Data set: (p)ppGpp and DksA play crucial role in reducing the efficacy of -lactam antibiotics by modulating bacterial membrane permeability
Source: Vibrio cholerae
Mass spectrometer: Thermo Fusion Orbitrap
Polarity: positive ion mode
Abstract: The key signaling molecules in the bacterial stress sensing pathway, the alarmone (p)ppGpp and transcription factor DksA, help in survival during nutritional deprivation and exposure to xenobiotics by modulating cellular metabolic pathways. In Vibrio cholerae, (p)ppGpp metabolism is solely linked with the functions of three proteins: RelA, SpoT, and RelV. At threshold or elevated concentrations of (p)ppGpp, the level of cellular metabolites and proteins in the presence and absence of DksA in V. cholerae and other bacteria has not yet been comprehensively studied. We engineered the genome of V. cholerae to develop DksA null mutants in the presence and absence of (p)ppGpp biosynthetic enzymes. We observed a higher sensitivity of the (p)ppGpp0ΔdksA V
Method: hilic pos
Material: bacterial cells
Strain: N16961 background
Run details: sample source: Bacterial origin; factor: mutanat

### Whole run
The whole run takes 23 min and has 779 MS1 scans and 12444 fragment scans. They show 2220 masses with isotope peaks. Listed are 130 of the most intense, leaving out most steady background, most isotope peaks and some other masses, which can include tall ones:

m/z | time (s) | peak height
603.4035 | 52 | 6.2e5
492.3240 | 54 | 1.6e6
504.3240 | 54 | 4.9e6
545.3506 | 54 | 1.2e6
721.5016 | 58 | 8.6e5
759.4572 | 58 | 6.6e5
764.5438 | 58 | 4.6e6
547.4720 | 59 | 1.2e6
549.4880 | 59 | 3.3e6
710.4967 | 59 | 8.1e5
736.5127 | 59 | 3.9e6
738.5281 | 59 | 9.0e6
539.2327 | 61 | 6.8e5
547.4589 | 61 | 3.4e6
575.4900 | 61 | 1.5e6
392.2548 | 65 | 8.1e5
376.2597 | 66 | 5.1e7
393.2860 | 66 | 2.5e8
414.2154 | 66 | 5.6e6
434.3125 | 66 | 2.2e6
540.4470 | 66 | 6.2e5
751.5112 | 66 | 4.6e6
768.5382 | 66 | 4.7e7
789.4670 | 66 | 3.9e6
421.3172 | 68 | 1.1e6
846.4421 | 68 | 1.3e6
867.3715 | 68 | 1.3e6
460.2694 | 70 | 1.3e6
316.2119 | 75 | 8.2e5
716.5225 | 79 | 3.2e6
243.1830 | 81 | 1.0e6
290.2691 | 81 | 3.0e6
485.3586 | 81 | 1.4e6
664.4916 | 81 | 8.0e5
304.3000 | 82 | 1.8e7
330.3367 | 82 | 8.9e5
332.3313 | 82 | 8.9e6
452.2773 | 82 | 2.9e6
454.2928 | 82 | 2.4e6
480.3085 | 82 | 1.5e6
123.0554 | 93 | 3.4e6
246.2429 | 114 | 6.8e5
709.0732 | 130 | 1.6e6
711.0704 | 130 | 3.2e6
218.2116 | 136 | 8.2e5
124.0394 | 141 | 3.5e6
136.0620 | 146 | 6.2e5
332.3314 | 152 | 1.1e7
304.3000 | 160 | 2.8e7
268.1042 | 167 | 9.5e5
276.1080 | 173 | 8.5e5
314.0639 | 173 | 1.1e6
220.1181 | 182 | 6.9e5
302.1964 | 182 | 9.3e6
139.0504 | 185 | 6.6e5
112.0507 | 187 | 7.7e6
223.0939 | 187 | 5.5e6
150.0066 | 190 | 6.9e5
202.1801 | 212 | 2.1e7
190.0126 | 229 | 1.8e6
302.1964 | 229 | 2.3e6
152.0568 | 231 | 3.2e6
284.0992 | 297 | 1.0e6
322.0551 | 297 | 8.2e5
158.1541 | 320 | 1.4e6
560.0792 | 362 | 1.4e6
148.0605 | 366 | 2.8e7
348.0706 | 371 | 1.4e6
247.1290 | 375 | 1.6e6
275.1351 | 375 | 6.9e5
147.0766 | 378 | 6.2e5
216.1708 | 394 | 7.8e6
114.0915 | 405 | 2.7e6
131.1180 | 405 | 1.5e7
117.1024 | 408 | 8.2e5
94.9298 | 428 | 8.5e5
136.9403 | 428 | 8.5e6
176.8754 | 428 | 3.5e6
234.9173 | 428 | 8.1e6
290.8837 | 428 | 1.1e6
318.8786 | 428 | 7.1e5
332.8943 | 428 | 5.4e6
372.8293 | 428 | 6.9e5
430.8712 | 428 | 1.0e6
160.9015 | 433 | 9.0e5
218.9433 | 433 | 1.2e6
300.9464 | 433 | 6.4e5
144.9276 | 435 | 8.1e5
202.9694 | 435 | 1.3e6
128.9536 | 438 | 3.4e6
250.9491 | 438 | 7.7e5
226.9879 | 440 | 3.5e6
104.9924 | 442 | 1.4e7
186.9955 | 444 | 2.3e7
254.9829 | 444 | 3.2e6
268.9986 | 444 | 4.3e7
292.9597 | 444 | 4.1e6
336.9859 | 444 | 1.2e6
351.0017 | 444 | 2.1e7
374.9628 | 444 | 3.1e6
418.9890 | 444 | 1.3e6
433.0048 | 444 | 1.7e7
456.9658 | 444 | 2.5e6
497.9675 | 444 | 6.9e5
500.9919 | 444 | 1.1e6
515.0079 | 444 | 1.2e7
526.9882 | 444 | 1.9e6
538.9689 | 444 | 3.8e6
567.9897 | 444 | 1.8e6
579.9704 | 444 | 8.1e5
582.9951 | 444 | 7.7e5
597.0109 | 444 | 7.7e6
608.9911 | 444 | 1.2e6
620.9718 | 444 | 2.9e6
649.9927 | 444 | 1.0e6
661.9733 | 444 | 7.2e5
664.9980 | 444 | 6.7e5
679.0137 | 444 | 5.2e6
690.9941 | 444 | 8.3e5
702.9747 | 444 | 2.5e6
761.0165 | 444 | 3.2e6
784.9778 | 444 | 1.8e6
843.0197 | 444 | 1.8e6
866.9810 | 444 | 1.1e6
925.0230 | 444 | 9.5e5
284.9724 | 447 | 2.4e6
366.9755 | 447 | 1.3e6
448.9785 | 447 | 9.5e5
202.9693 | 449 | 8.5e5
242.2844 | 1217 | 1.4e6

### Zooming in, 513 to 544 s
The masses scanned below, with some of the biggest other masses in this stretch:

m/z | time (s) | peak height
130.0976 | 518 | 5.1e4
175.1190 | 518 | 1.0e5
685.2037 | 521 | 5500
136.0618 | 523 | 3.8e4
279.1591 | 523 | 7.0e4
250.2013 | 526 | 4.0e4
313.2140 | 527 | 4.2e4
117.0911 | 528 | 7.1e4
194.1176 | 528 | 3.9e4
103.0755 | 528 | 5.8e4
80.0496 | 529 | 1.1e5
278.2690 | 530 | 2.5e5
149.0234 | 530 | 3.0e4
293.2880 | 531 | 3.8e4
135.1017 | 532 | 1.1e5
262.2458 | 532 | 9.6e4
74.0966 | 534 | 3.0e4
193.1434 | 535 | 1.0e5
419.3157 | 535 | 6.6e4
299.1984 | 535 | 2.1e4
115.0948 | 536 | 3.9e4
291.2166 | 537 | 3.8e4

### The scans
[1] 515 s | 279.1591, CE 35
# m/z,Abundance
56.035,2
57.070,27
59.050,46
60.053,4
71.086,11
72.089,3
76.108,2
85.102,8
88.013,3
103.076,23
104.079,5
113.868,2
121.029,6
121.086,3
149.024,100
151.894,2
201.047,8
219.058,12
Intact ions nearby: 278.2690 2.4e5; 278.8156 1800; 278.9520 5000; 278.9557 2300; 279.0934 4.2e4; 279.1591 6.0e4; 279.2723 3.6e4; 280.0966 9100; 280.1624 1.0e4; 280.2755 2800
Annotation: Ion formula C16H23O4+; adduct and structure open. Class: Benzene and substituted derivatives.
Peaks: 57.070 = C4H9+; 59.050 = C3H7O+; 71.086 = C5H11+; 85.102 = C6H13+; 103.076 = C5H11O2+; 121.029 = C7H5O2+; 149.024 = C8H5O3+

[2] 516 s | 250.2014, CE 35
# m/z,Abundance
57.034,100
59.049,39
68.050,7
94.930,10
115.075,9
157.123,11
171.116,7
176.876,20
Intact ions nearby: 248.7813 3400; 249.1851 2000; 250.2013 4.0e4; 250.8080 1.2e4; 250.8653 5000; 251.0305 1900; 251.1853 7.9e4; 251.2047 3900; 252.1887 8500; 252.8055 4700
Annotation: Best ion formula, uncertain: C12H28NO4+.
Peaks: 57.034 = C3H5O+; 59.049 = C3H7O+; 115.075 = C6H11O2+; 157.123 = C9H17O2+
Structure candidates for C12H24O4 [M+NH4]+, most likely first: C=CCOCC(C)OCC(C)OCC(C)O: 0.31; 2-[2-(2-prop-2-enoxypropoxy)propoxy]propan-1-ol, C=CCOC(C)COC(C)COC(C)CO: 0.05; none of these: 0.64

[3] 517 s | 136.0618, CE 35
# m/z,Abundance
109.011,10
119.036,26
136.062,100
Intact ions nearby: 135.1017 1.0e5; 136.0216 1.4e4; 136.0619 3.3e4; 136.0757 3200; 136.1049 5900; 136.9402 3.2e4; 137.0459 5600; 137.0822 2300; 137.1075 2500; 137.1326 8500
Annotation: Ion formula C5H6N5+; adduct and structure open.
Peaks: 119.036 = C5H3N4+ (loss of NH3); 136.062 = C5H6N5+ precursor

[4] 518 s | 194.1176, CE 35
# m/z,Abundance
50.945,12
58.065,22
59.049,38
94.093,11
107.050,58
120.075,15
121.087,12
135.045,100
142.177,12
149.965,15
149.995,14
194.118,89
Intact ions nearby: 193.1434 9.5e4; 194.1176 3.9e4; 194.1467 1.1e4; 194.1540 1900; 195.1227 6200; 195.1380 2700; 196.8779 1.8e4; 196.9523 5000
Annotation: Likely formula C11H15NO2 ([M+H]+, ion C11H16NO2+).
Peaks: 58.065 = C3H8N+; 59.049 = C3H7O+; 107.050 = C7H7O+ (loss of C4H9NO); 135.045 = C8H7O2+ (loss of C3H9N); 194.118 = C11H16NO2+ precursor

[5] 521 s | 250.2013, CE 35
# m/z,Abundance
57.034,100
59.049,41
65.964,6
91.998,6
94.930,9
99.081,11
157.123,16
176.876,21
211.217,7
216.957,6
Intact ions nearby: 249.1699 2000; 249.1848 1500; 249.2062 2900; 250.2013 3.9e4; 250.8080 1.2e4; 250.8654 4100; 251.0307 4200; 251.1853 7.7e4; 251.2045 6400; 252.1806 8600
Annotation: Best ion formula, uncertain: C12H28NO4+.
Peaks: 57.034 = C3H5O+; 59.049 = C3H7O+; 99.081 = C6H11O+; 157.123 = C9H17O2+
Structure candidates for C12H24O4 [M+NH4]+, most likely first: C=CCOCC(C)OCC(C)OCC(C)O: 0.31; 2-[2-(2-prop-2-enoxypropoxy)propoxy]propan-1-ol, C=CCOC(C)COC(C)COC(C)CO: 0.05; none of these: 0.64

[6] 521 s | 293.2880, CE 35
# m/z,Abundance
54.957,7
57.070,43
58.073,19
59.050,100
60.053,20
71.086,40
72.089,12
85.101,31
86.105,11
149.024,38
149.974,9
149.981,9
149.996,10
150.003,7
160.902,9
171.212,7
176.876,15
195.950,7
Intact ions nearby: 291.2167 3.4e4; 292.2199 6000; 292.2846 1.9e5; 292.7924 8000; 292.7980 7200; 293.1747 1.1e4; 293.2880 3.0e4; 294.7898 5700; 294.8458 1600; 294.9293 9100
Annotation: Likely formula C16H34O3 ([M+NH4]+, ion C16H38NO3+). The selected precursor is its M+1 isotope peak.

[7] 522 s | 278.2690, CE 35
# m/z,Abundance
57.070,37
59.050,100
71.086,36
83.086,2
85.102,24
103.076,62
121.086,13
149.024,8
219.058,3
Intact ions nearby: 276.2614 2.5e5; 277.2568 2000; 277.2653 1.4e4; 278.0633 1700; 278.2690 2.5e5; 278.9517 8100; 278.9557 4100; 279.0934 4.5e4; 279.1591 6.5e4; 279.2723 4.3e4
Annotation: Tentatively 1-[2-(2-methoxyethoxy)ethoxy]decane, CCCCCCCCCCOCCOCCOC or a related isomer (C15H32O3, [M+NH4]+). Class: Organooxygen compounds.
Peaks: 57.070 = C4H9+; 59.050 = C3H7O+; 71.086 = C5H11+; 85.102 = C6H13+; 103.076 = C5H11O2+; 121.086 = C5H13O3+

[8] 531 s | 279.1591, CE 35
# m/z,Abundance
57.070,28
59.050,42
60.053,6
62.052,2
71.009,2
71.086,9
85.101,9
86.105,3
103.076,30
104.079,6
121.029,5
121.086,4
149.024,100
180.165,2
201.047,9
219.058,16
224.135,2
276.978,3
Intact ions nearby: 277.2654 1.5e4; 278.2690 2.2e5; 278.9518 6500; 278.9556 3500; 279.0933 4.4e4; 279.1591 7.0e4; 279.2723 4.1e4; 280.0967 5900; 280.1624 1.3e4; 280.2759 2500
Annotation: Likely formula C16H22O4 ([M+H]+, ion C16H23O4+). Class: Benzene and substituted derivatives. The spectrum may be mixed.
Peaks: 57.070 = C4H9+; 59.050 = C3H7O+; 71.086 = C5H11+; 85.101 = C6H13+; 103.076 = C5H11O2+; 121.029 = C7H5O2+; 121.086 = C5H13O3+; 149.024 = C8H5O3+

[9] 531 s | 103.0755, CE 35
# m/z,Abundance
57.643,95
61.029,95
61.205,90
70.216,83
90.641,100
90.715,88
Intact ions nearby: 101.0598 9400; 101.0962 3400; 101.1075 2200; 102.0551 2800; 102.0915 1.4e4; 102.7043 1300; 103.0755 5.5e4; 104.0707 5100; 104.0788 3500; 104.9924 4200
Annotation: Ion formula C5H11O2+; adduct and structure open. A better scan would help confirm this. Much of the strong signal is not assigned to this ion.

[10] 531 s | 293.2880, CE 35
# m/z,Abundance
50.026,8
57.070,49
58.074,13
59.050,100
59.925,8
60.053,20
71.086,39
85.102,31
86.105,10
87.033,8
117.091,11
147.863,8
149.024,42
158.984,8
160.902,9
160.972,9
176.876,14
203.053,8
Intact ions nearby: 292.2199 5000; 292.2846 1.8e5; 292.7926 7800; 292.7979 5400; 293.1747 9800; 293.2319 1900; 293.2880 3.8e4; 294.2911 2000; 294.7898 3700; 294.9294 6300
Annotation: Likely formula C16H34O3 ([M+NH4]+, ion C16H38NO3+). The selected precursor is its M+1 isotope peak.

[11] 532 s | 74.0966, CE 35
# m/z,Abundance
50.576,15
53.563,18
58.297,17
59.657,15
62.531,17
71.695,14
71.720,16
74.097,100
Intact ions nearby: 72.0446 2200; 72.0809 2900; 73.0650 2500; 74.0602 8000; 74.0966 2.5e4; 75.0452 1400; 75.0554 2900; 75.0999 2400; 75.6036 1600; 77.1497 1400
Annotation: Ion formula C4H12N+; adduct and structure open. A better scan would help confirm this.

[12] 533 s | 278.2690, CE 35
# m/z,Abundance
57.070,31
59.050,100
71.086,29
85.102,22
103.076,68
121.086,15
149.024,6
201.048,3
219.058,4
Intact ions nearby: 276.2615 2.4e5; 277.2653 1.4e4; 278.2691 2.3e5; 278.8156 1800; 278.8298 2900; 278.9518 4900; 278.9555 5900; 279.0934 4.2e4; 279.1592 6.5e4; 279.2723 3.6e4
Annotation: Tentatively 1-[2-(2-methoxyethoxy)ethoxy]decane, CCCCCCCCCCOCCOCCOC or a related isomer (C15H32O3, [M+NH4]+). Class: Organooxygen compounds.
Peaks: 57.070 = C4H9+; 59.050 = C3H7O+; 71.086 = C5H11+; 85.102 = C6H13+; 103.076 = C5H11O2+; 121.086 = C5H13O3+

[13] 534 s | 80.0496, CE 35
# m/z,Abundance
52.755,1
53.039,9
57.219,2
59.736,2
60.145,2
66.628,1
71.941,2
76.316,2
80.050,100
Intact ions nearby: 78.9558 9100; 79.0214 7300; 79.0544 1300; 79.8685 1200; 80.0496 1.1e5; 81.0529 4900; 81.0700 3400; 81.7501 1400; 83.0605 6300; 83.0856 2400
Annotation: Ion formula C5H6N+; adduct and structure open. A better scan would help confirm this.

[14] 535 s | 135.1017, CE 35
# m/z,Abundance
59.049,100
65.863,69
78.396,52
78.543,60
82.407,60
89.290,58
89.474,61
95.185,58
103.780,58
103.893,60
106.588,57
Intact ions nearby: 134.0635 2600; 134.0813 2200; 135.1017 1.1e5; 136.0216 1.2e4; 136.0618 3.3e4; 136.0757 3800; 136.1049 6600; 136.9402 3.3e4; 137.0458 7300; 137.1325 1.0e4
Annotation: Ion formula C6H15O3+; adduct and structure open. A better scan would help confirm this. Much of the strong signal is not assigned to this ion.

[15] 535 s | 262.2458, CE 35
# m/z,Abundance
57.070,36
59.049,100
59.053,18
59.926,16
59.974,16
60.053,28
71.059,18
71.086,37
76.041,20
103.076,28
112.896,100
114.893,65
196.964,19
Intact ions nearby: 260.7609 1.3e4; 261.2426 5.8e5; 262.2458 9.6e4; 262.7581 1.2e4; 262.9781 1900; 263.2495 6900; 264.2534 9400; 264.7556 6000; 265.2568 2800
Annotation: Ion formula C15H33O3+; adduct and structure open. The selected precursor is its M+1 isotope peak.

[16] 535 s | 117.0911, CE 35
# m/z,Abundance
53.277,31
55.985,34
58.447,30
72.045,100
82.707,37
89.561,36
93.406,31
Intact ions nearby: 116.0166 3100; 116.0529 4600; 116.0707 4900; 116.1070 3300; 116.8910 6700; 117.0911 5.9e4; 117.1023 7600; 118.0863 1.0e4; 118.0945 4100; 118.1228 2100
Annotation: Likely formula C6H12O2 ([M+H]+, ion C6H13O2+). Much of the strong signal is not assigned to this ion.

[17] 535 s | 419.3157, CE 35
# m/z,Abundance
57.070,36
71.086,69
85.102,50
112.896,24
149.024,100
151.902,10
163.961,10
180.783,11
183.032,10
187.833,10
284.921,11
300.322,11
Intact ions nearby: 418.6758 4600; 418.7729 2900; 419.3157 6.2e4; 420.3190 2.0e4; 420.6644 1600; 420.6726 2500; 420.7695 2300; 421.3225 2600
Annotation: Tentative formulas, best first: C26H43O4+ 0.72. Top candidate: [M+H]+ of C26H42O4. Under C26H43O4+: assigned product ions: 149.024 C8H5O3+, 85.102 C6H13+, 71.086 C5H11+, 57.070 C4H9+. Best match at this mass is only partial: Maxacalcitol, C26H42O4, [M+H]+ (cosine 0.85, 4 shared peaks).

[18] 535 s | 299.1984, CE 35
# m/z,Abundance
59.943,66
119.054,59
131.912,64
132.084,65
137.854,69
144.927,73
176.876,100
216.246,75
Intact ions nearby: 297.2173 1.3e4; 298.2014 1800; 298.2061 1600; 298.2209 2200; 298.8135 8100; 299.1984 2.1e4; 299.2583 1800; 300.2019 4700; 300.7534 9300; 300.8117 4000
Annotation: Ion formula C15H32KO3+; adduct and structure open. This ion alone may not settle the call. Much of the strong signal is not assigned to this ion.

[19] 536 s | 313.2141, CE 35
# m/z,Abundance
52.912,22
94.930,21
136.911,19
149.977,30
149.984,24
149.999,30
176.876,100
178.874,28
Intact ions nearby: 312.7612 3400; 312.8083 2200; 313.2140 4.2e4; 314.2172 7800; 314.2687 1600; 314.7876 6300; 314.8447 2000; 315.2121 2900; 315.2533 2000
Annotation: Ion formula C16H34KO3+; adduct and structure open. This ion alone may not settle the call. Much of the strong signal is not assigned to this ion.

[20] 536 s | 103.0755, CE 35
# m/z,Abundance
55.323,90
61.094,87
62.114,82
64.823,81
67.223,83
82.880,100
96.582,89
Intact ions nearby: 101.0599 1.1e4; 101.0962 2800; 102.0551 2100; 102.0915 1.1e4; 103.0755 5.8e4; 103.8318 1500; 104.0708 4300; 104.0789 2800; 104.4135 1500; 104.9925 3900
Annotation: Ion formula C5H11O2+; adduct and structure open. A better scan would help confirm this. Much of the strong signal is not assigned to this ion.

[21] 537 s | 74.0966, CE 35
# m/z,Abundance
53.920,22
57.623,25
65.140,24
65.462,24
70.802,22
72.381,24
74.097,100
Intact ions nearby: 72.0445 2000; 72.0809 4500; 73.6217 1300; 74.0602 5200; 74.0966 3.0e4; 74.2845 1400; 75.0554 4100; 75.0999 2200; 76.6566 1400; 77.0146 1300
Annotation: Best ion formula, uncertain: C4H12N+. A better scan would help confirm this. Much of the strong signal is not assigned to this ion.

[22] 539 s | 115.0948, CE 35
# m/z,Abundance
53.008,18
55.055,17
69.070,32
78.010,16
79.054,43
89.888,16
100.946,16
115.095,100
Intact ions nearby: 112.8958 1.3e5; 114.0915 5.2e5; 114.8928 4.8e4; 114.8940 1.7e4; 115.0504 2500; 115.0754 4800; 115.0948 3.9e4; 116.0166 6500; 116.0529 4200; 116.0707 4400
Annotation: Ion formula C6H12NO+; adduct and structure open. The selected precursor is its M+1 isotope peak. The spectrum may be mixed.

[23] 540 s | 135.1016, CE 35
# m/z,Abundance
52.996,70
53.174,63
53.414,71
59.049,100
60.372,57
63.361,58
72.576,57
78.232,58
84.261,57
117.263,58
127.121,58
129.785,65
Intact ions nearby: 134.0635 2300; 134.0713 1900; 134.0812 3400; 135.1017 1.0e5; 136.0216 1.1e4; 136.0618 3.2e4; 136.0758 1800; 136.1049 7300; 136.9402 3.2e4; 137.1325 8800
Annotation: Likely formula C6H14O3 ([M+H]+, ion C6H15O3+). Much of the strong signal is not assigned to this ion.

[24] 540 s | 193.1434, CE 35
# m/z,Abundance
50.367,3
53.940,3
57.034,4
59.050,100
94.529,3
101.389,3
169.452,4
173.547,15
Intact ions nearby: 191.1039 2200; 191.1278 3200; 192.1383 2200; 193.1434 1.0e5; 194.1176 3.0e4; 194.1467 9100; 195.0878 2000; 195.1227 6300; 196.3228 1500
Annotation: Ion formula C9H21O4+; adduct and structure open.
Peaks: 59.050 = C3H7O+

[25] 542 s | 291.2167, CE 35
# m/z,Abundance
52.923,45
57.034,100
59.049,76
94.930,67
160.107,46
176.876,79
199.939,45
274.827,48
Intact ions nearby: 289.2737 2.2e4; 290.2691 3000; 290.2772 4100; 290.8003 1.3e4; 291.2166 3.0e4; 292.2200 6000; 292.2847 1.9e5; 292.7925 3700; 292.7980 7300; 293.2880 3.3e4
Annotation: Best ion formula, uncertain: C15H31O5+. Much of the strong signal is not assigned to this ion.

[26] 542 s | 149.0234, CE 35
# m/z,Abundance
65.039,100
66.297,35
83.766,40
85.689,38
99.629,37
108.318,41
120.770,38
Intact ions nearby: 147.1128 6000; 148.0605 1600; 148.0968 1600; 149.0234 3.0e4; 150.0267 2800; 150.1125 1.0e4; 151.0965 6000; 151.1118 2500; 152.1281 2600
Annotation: Ion formula C8H5O3+; adduct and structure open. A better scan would help confirm this. Much of the strong signal is not assigned to this ion.

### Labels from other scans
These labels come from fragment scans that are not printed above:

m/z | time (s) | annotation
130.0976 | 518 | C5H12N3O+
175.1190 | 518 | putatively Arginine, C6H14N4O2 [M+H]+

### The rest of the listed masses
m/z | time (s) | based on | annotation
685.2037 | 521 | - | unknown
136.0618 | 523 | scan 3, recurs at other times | C5H6N5+ (perhaps background, or a peak's tail)
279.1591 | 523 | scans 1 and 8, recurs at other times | probably C16H22O4 [M+H]+ (the spectrum may be mixed) (perhaps background, or a peak's tail)
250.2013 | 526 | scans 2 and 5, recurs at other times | tentatively C12H28NO4+ (perhaps background, or a peak's tail)
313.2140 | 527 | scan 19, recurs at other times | probably C16H34KO3+ (the spectrum may be mixed) (perhaps background, or a peak's tail)
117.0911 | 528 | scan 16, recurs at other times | probably C6H12O2 [M+H]+ (the spectrum may be mixed) (perhaps background, or a peak's tail)
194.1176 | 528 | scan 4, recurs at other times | probably C11H15NO2 [M+H]+ (perhaps background, or a peak's tail)
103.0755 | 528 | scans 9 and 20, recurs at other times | probably C5H11O2+ (the spectrum may be mixed) (perhaps background, or a peak's tail)
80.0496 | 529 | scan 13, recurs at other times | probably C5H6N+ (perhaps background, or a peak's tail)
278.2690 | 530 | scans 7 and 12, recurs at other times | tentatively 1-[2-(2-methoxyethoxy)ethoxy]decane or an isomer, C15H32O3 [M+NH4]+, usually a lab contaminant (perhaps background, or a peak's tail)
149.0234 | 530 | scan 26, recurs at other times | probably C8H5O3+ (the spectrum may be mixed) (perhaps background, or a peak's tail)
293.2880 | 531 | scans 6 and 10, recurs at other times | perhaps an isotope peak of C16H38NO3+ (perhaps background, or a peak's tail)
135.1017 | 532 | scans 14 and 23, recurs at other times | probably C6H14O3 [M+H]+ (the spectrum may be mixed) (perhaps background, or a peak's tail)
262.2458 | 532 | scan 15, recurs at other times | perhaps an isotope peak of C15H33O3+ (perhaps background, or a peak's tail)
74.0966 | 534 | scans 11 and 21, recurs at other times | probably C4H12N+ (perhaps background, or a peak's tail)
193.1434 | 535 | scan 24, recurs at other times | C9H21O4+ (perhaps background, or a peak's tail)
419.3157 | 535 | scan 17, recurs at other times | unknown (perhaps background, or a peak's tail)
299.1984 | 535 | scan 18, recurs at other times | probably C15H32KO3+ (the spectrum may be mixed) (perhaps background, or a peak's tail)
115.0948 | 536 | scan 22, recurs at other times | perhaps an isotope peak of C6H12NO+ (perhaps background, or a peak's tail)
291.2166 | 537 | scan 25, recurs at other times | tentatively C15H31O5+ (the spectrum may be mixed) (perhaps background, or a peak's tail)